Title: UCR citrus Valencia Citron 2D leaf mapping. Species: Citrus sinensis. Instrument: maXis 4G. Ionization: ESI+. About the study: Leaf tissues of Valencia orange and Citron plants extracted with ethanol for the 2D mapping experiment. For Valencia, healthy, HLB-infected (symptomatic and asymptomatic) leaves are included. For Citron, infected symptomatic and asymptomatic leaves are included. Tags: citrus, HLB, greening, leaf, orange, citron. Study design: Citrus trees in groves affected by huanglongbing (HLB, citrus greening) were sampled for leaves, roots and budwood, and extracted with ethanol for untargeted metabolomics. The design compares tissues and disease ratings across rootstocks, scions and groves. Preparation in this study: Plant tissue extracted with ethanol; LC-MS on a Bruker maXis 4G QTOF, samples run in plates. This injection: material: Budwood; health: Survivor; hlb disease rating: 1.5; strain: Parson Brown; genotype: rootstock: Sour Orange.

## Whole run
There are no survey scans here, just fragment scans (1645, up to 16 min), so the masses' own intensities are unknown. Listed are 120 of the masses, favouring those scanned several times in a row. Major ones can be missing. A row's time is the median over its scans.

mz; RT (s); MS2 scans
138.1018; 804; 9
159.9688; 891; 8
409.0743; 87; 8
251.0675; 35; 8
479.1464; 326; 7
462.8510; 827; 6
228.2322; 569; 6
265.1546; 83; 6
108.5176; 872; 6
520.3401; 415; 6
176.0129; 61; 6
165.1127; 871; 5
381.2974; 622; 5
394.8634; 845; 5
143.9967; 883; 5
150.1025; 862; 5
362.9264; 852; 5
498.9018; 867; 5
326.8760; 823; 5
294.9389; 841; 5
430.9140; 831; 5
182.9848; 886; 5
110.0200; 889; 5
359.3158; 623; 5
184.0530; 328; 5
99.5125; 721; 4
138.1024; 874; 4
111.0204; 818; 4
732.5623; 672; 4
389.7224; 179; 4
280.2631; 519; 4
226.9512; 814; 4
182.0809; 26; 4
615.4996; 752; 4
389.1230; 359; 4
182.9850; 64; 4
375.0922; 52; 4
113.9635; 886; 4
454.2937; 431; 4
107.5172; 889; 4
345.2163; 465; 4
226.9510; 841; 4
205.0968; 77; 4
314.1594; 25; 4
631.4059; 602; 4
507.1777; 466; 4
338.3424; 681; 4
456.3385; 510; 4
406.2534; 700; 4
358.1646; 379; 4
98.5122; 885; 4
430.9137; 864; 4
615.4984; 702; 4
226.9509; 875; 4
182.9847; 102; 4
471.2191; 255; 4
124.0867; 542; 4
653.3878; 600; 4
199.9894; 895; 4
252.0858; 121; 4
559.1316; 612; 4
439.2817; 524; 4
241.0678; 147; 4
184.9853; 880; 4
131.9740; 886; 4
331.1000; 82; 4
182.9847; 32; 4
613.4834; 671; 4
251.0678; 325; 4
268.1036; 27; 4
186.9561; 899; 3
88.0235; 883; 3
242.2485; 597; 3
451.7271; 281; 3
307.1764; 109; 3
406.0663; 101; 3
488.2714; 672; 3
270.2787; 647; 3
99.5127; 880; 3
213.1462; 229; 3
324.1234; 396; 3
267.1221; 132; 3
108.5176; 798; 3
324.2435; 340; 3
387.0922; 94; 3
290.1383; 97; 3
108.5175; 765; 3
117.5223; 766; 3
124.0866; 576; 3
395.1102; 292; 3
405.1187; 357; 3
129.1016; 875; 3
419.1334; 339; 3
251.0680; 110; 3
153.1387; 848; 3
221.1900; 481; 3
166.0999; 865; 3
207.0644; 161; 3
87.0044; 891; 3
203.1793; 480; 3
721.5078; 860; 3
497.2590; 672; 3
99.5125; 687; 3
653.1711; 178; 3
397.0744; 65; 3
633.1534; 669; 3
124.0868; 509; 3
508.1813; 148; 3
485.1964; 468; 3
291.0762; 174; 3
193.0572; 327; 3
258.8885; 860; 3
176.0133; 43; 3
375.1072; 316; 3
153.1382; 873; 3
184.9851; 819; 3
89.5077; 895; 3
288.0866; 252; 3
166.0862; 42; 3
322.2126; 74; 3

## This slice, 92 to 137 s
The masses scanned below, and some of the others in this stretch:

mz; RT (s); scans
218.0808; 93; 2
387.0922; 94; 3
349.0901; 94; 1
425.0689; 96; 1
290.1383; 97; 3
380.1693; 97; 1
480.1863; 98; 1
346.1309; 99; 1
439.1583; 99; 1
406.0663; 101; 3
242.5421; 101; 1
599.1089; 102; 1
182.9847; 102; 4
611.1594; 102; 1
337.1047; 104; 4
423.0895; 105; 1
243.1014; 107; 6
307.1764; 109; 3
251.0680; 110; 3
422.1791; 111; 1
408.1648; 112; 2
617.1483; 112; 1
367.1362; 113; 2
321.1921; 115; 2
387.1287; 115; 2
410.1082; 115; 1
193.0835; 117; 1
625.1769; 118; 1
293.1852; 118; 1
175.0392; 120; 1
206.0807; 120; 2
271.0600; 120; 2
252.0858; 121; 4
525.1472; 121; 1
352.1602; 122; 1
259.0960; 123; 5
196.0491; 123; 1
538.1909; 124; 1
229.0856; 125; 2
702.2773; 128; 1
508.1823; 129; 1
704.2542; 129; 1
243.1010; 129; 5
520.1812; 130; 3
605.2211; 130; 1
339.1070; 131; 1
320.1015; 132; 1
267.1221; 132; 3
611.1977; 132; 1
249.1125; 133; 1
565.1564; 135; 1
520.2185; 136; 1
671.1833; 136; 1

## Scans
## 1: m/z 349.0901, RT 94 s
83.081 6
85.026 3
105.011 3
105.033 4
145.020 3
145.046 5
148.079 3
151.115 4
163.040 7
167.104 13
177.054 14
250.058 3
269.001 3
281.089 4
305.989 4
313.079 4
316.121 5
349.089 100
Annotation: Tentative composition C15H18NaO8+. Another ion of the same compound would help confirm this.

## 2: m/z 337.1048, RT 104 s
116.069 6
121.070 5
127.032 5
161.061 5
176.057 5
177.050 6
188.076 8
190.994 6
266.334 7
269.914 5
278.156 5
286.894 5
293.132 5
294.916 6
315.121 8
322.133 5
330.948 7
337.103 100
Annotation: Tentative composition C18H18NaO5+. A better scan would help confirm this.

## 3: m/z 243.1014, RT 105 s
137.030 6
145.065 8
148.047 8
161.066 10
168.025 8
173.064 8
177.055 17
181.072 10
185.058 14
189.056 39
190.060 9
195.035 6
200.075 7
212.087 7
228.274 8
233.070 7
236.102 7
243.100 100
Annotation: The ion is C15H15O3+.

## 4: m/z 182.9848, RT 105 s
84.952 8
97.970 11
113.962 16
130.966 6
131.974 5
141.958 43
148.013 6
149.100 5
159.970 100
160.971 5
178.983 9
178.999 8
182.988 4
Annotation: Reads as inorganic or metal-containing ion.

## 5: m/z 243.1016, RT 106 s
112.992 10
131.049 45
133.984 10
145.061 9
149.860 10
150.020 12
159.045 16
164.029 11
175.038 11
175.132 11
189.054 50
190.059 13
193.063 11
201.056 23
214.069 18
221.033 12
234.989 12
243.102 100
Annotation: The ion is C15H15O3+.

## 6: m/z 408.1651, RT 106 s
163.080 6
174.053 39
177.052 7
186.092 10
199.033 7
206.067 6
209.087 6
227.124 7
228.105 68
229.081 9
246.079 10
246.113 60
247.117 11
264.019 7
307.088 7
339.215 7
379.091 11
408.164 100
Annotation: Tentative composition C20H26NO8+.

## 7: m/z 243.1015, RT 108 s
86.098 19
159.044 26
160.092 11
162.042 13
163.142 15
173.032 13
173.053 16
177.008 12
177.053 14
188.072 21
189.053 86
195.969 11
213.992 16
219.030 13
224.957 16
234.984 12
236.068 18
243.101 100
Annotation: Tentative composition C15H15O3+.

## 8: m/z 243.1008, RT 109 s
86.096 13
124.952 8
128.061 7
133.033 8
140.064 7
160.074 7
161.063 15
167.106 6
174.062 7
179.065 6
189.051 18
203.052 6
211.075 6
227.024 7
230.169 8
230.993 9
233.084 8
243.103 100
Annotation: Neutral losses: CH4O to 211.075. Low-mass fragments fit 86.096 C5H12N+. Commonly read as 86.096 (leucine or isoleucine immonium), though other structures fit.

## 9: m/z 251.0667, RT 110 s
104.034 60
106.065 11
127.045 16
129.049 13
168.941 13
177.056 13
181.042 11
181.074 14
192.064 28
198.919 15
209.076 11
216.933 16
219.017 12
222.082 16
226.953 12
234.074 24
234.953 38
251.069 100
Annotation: Tentative composition C14H12NaO3+. Another ion of the same compound would help confirm this. Much of the strong signal is not assigned to this ion.

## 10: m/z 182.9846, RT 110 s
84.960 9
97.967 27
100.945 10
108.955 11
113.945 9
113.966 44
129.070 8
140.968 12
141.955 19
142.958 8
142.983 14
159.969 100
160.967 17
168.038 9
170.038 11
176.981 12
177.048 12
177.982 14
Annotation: Reads as inorganic or metal-containing ion.

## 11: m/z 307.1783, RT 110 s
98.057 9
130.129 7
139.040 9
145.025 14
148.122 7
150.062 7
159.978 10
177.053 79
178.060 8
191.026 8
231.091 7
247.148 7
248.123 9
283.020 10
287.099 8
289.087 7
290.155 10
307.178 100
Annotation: [M+H]+ of C15H22N4O3; a weak lead is Feruloyl agmatine, COc1cc(C=CC(=O)NCCCCNC(=N)N)ccc1O or something close to it. A better scan would help confirm this.
Ranked candidates for C15H22N4O3 [M+H]+: Feruloyl agmatine, COc1cc(C=CC(=O)NCCCCNC(=N)N)ccc1O 0.35 | none of these 0.65
Assigned peaks: 139.040 C7H7O3+ | 177.053 C10H9O3+ | 178.060 C8H8N3O2+ | 307.178 C15H23N4O3+ (precursor)

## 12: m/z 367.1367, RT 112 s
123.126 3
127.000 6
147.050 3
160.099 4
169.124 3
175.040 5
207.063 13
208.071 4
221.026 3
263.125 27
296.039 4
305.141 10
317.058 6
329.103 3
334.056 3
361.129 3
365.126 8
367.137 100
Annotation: Tentative composition C16H24NaO8+. A better scan would help confirm this.
Assigned peaks: 127.000 C3H4NaO4+ | 175.040 C10H7O3+ | 221.026 C5H10NaO8+ | 263.125 C13H20NaO4+ | 367.137 C16H24NaO8+ (precursor)

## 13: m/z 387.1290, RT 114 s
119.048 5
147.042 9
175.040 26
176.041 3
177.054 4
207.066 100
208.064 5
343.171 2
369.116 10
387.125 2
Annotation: Likely formula C17H22O10 ([M+H]+, ion C17H23O10+). Likely class: Cinnamic acids and derivatives.
Ranked candidates for C17H22O10 [M+H]+: COc1cc(C=CC(=O)OCC2OC(O)C(O)C(O)C2O)cc(OC)c1O 0.11 | Sinapoylhexoside, COc1cc(C=CC(=O)OC2OC(CO)C(O)C(O)C2O)cc(OC)c1O 0.10 | none of these 0.79
Assigned peaks: 119.048 C8H7O+ | 175.040 C10H7O3+ | 207.066 C11H11O4+ | 369.116 C17H21O9+ | 387.125 C17H23O10+ (precursor)

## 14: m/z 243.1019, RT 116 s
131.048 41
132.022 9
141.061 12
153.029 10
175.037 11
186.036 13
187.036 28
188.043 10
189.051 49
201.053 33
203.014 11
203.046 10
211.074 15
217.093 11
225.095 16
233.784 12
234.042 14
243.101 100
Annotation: Tentative composition C15H15O3+.

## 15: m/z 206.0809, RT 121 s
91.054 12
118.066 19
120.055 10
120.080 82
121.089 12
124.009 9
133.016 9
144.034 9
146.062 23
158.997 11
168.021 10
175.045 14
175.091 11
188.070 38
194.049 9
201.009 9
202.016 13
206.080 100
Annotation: Tentative composition C11H12NO3+. Possibly formed in the source.
Assigned peaks: 91.054 C7H7+ | 118.066 C8H8N+ | 120.080 C8H10N+ | 188.070 C11H10NO2+ | 206.080 C11H12NO3+ (precursor)

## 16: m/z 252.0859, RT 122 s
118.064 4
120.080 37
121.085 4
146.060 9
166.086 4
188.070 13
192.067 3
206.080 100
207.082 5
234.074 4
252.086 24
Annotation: [M+H]+ of C12H13NO5, probably n-carboxyacetyl-d-phenylalanine, O=C(O)CC(=O)NC(Cc1ccccc1)C(=O)O. Likely class: Carboxylic acids and derivatives.
Ranked candidates for C12H13NO5 [M+H]+: n-carboxyacetyl-d-phenylalanine, O=C(O)CC(=O)NC(Cc1ccccc1)C(=O)O 0.74 | none of these 0.26
Assigned peaks: 120.080 C8H10N+ phenylalanine immonium | 146.060 C9H8NO+ | 188.070 C11H10NO2+ | 206.080 C11H12NO3+ | 234.074 C12H12NO4+ | 252.086 C12H14NO5+ (precursor)

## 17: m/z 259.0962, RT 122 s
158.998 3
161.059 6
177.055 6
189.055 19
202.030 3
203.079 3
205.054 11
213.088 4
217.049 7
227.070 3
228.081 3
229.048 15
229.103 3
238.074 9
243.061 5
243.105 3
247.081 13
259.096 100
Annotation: The ion is C15H15O4+.

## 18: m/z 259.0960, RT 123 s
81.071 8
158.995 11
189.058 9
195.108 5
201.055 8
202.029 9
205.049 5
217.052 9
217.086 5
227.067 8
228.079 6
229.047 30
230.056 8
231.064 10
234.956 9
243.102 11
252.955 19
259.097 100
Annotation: Tentative composition C15H15O4+.

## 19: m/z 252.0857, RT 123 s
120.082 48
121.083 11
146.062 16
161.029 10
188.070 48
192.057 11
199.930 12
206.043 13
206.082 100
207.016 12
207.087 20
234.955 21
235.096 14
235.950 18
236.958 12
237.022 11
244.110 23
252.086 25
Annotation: Tentative composition C12H14NO5+.
Assigned peaks: 120.082 C8H10N+ | 188.070 C11H10NO2+ | 206.082 C11H12NO3+ | 252.086 C12H14NO5+ (precursor)

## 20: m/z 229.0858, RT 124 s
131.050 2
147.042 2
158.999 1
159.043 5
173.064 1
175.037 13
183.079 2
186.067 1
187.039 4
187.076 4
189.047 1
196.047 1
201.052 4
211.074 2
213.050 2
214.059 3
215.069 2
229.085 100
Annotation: The ion is C14H13O3+.

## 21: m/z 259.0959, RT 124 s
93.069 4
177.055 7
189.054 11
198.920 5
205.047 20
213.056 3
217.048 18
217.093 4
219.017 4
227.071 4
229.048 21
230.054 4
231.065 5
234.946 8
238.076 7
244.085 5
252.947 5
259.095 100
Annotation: Likely formula C15H14O4 ([M+H]+, ion C15H15O4+).

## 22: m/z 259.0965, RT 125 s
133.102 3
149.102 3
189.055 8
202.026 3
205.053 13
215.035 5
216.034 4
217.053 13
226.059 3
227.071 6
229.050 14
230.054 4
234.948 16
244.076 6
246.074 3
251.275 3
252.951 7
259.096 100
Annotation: Likely formula C15H14O4 ([M+H]+, ion C15H15O4+).

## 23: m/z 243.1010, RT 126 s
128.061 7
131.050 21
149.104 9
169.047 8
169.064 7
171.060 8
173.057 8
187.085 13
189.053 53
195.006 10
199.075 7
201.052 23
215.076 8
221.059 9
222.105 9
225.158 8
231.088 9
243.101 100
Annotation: The ion is C15H15O3+.

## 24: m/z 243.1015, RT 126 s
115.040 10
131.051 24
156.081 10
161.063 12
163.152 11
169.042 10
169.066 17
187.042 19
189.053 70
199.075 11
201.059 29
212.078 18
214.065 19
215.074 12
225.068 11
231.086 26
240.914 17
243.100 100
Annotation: The ion is C15H15O3+. Much of the strong signal is not assigned to this ion.

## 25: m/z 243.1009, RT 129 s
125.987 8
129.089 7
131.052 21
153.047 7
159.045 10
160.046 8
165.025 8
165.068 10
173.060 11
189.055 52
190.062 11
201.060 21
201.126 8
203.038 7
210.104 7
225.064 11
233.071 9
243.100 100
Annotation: The ion is C15H15O3+.

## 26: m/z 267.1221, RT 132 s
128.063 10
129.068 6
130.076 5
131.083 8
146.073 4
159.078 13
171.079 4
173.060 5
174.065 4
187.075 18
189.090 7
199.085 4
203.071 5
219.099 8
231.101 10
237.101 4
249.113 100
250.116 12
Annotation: Likely formula C14H18O5 ([M+H]+, ion C14H19O5+). A better scan would help confirm this.
Assigned peaks: 171.079 C12H11O+ | 173.060 C11H9O2+ | 187.075 C12H11O2+ | 189.090 C12H13O2+ | 203.071 C12H11O3+ | 231.101 C14H15O3+ | 249.113 C14H17O4+

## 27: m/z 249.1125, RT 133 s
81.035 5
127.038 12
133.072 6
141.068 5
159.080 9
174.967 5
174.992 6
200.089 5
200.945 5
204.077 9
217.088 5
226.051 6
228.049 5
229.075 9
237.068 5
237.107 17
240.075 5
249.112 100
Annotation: Tentative composition C14H17O4+.

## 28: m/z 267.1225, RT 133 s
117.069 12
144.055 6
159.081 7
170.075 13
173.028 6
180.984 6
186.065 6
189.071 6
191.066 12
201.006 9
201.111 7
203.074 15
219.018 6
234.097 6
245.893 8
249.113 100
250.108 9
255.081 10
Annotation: Likely formula C14H18O5 ([M+H]+, ion C14H19O5+). A better scan would help confirm this.
Assigned peaks: 117.069 C9H9+ | 159.081 C11H11O+ | 201.111 C10H17O4+ | 249.113 C14H17O4+

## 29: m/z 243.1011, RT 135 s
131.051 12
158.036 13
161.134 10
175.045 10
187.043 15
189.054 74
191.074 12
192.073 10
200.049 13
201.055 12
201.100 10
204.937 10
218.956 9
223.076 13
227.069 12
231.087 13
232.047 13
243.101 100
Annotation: Tentative composition C15H15O3+.

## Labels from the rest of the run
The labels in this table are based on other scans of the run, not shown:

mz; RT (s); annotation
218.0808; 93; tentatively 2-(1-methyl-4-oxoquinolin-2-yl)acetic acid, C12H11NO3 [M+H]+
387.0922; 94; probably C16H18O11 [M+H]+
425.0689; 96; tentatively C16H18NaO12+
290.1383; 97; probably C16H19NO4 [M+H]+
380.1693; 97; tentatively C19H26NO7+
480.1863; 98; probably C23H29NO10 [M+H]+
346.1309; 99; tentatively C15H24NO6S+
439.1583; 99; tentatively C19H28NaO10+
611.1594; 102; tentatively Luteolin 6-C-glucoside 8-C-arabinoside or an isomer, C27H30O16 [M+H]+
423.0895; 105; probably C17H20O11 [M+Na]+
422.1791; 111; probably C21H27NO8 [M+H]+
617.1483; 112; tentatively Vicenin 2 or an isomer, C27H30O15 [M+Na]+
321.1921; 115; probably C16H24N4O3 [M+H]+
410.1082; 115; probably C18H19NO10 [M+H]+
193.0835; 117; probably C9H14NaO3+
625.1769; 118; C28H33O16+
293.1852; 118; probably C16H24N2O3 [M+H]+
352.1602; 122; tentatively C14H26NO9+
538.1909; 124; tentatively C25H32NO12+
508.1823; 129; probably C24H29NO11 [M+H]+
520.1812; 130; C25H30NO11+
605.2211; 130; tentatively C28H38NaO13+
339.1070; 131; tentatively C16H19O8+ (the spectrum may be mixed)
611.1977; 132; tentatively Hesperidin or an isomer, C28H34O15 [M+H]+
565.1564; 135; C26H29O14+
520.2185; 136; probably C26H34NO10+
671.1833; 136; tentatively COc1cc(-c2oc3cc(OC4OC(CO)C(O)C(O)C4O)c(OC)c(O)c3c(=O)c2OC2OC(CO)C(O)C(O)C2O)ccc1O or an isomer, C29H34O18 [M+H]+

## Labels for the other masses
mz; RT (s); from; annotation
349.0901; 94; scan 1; tentatively C15H18NaO8+
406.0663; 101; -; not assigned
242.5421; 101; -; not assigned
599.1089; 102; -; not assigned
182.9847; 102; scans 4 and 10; probably an inorganic or metal-containing ion
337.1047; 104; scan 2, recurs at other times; tentatively C18H18NaO5+ (perhaps background, or a peak's tail)
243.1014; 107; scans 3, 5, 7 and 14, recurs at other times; probably C15H15O3+ (perhaps background, or a peak's tail)
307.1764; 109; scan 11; tentatively Feruloyl agmatine or an isomer, C15H22N4O3 [M+H]+
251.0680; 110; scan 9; tentatively C14H12NaO3+ (the spectrum may be mixed)
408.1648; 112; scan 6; tentatively C20H26NO8+
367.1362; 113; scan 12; tentatively C16H24NaO8+
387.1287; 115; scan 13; probably C17H22O10 [M+H]+
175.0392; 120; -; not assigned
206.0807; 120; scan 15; tentatively C11H12NO3+
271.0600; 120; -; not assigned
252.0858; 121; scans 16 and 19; likely n-carboxyacetyl-d-phenylalanine, C12H13NO5 [M+H]+
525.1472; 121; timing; probably [2M+Na]+ of the molecule that gives 252.0858 (likely n-carboxyacetyl-d-phenylalanine)
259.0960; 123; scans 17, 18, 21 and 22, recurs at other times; probably C15H14O4 [M+H]+ (perhaps background, or a peak's tail)
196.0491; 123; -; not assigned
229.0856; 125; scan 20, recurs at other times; probably C14H13O3+ (perhaps background, or a peak's tail)
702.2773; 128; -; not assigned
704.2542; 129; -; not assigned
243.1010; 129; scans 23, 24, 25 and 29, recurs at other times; probably C15H15O3+ (perhaps background, or a peak's tail)
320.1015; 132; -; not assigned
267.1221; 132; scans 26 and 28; probably C14H18O5 [M+H]+
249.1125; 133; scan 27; tentatively C14H17O4+

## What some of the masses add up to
- At 121 s, 2 masses probably come from one molecule, likely n-carboxyacetyl-d-phenylalanine (C12H13NO5): 252.0858 [M+H]+ and 525.1472 [2M+Na]+.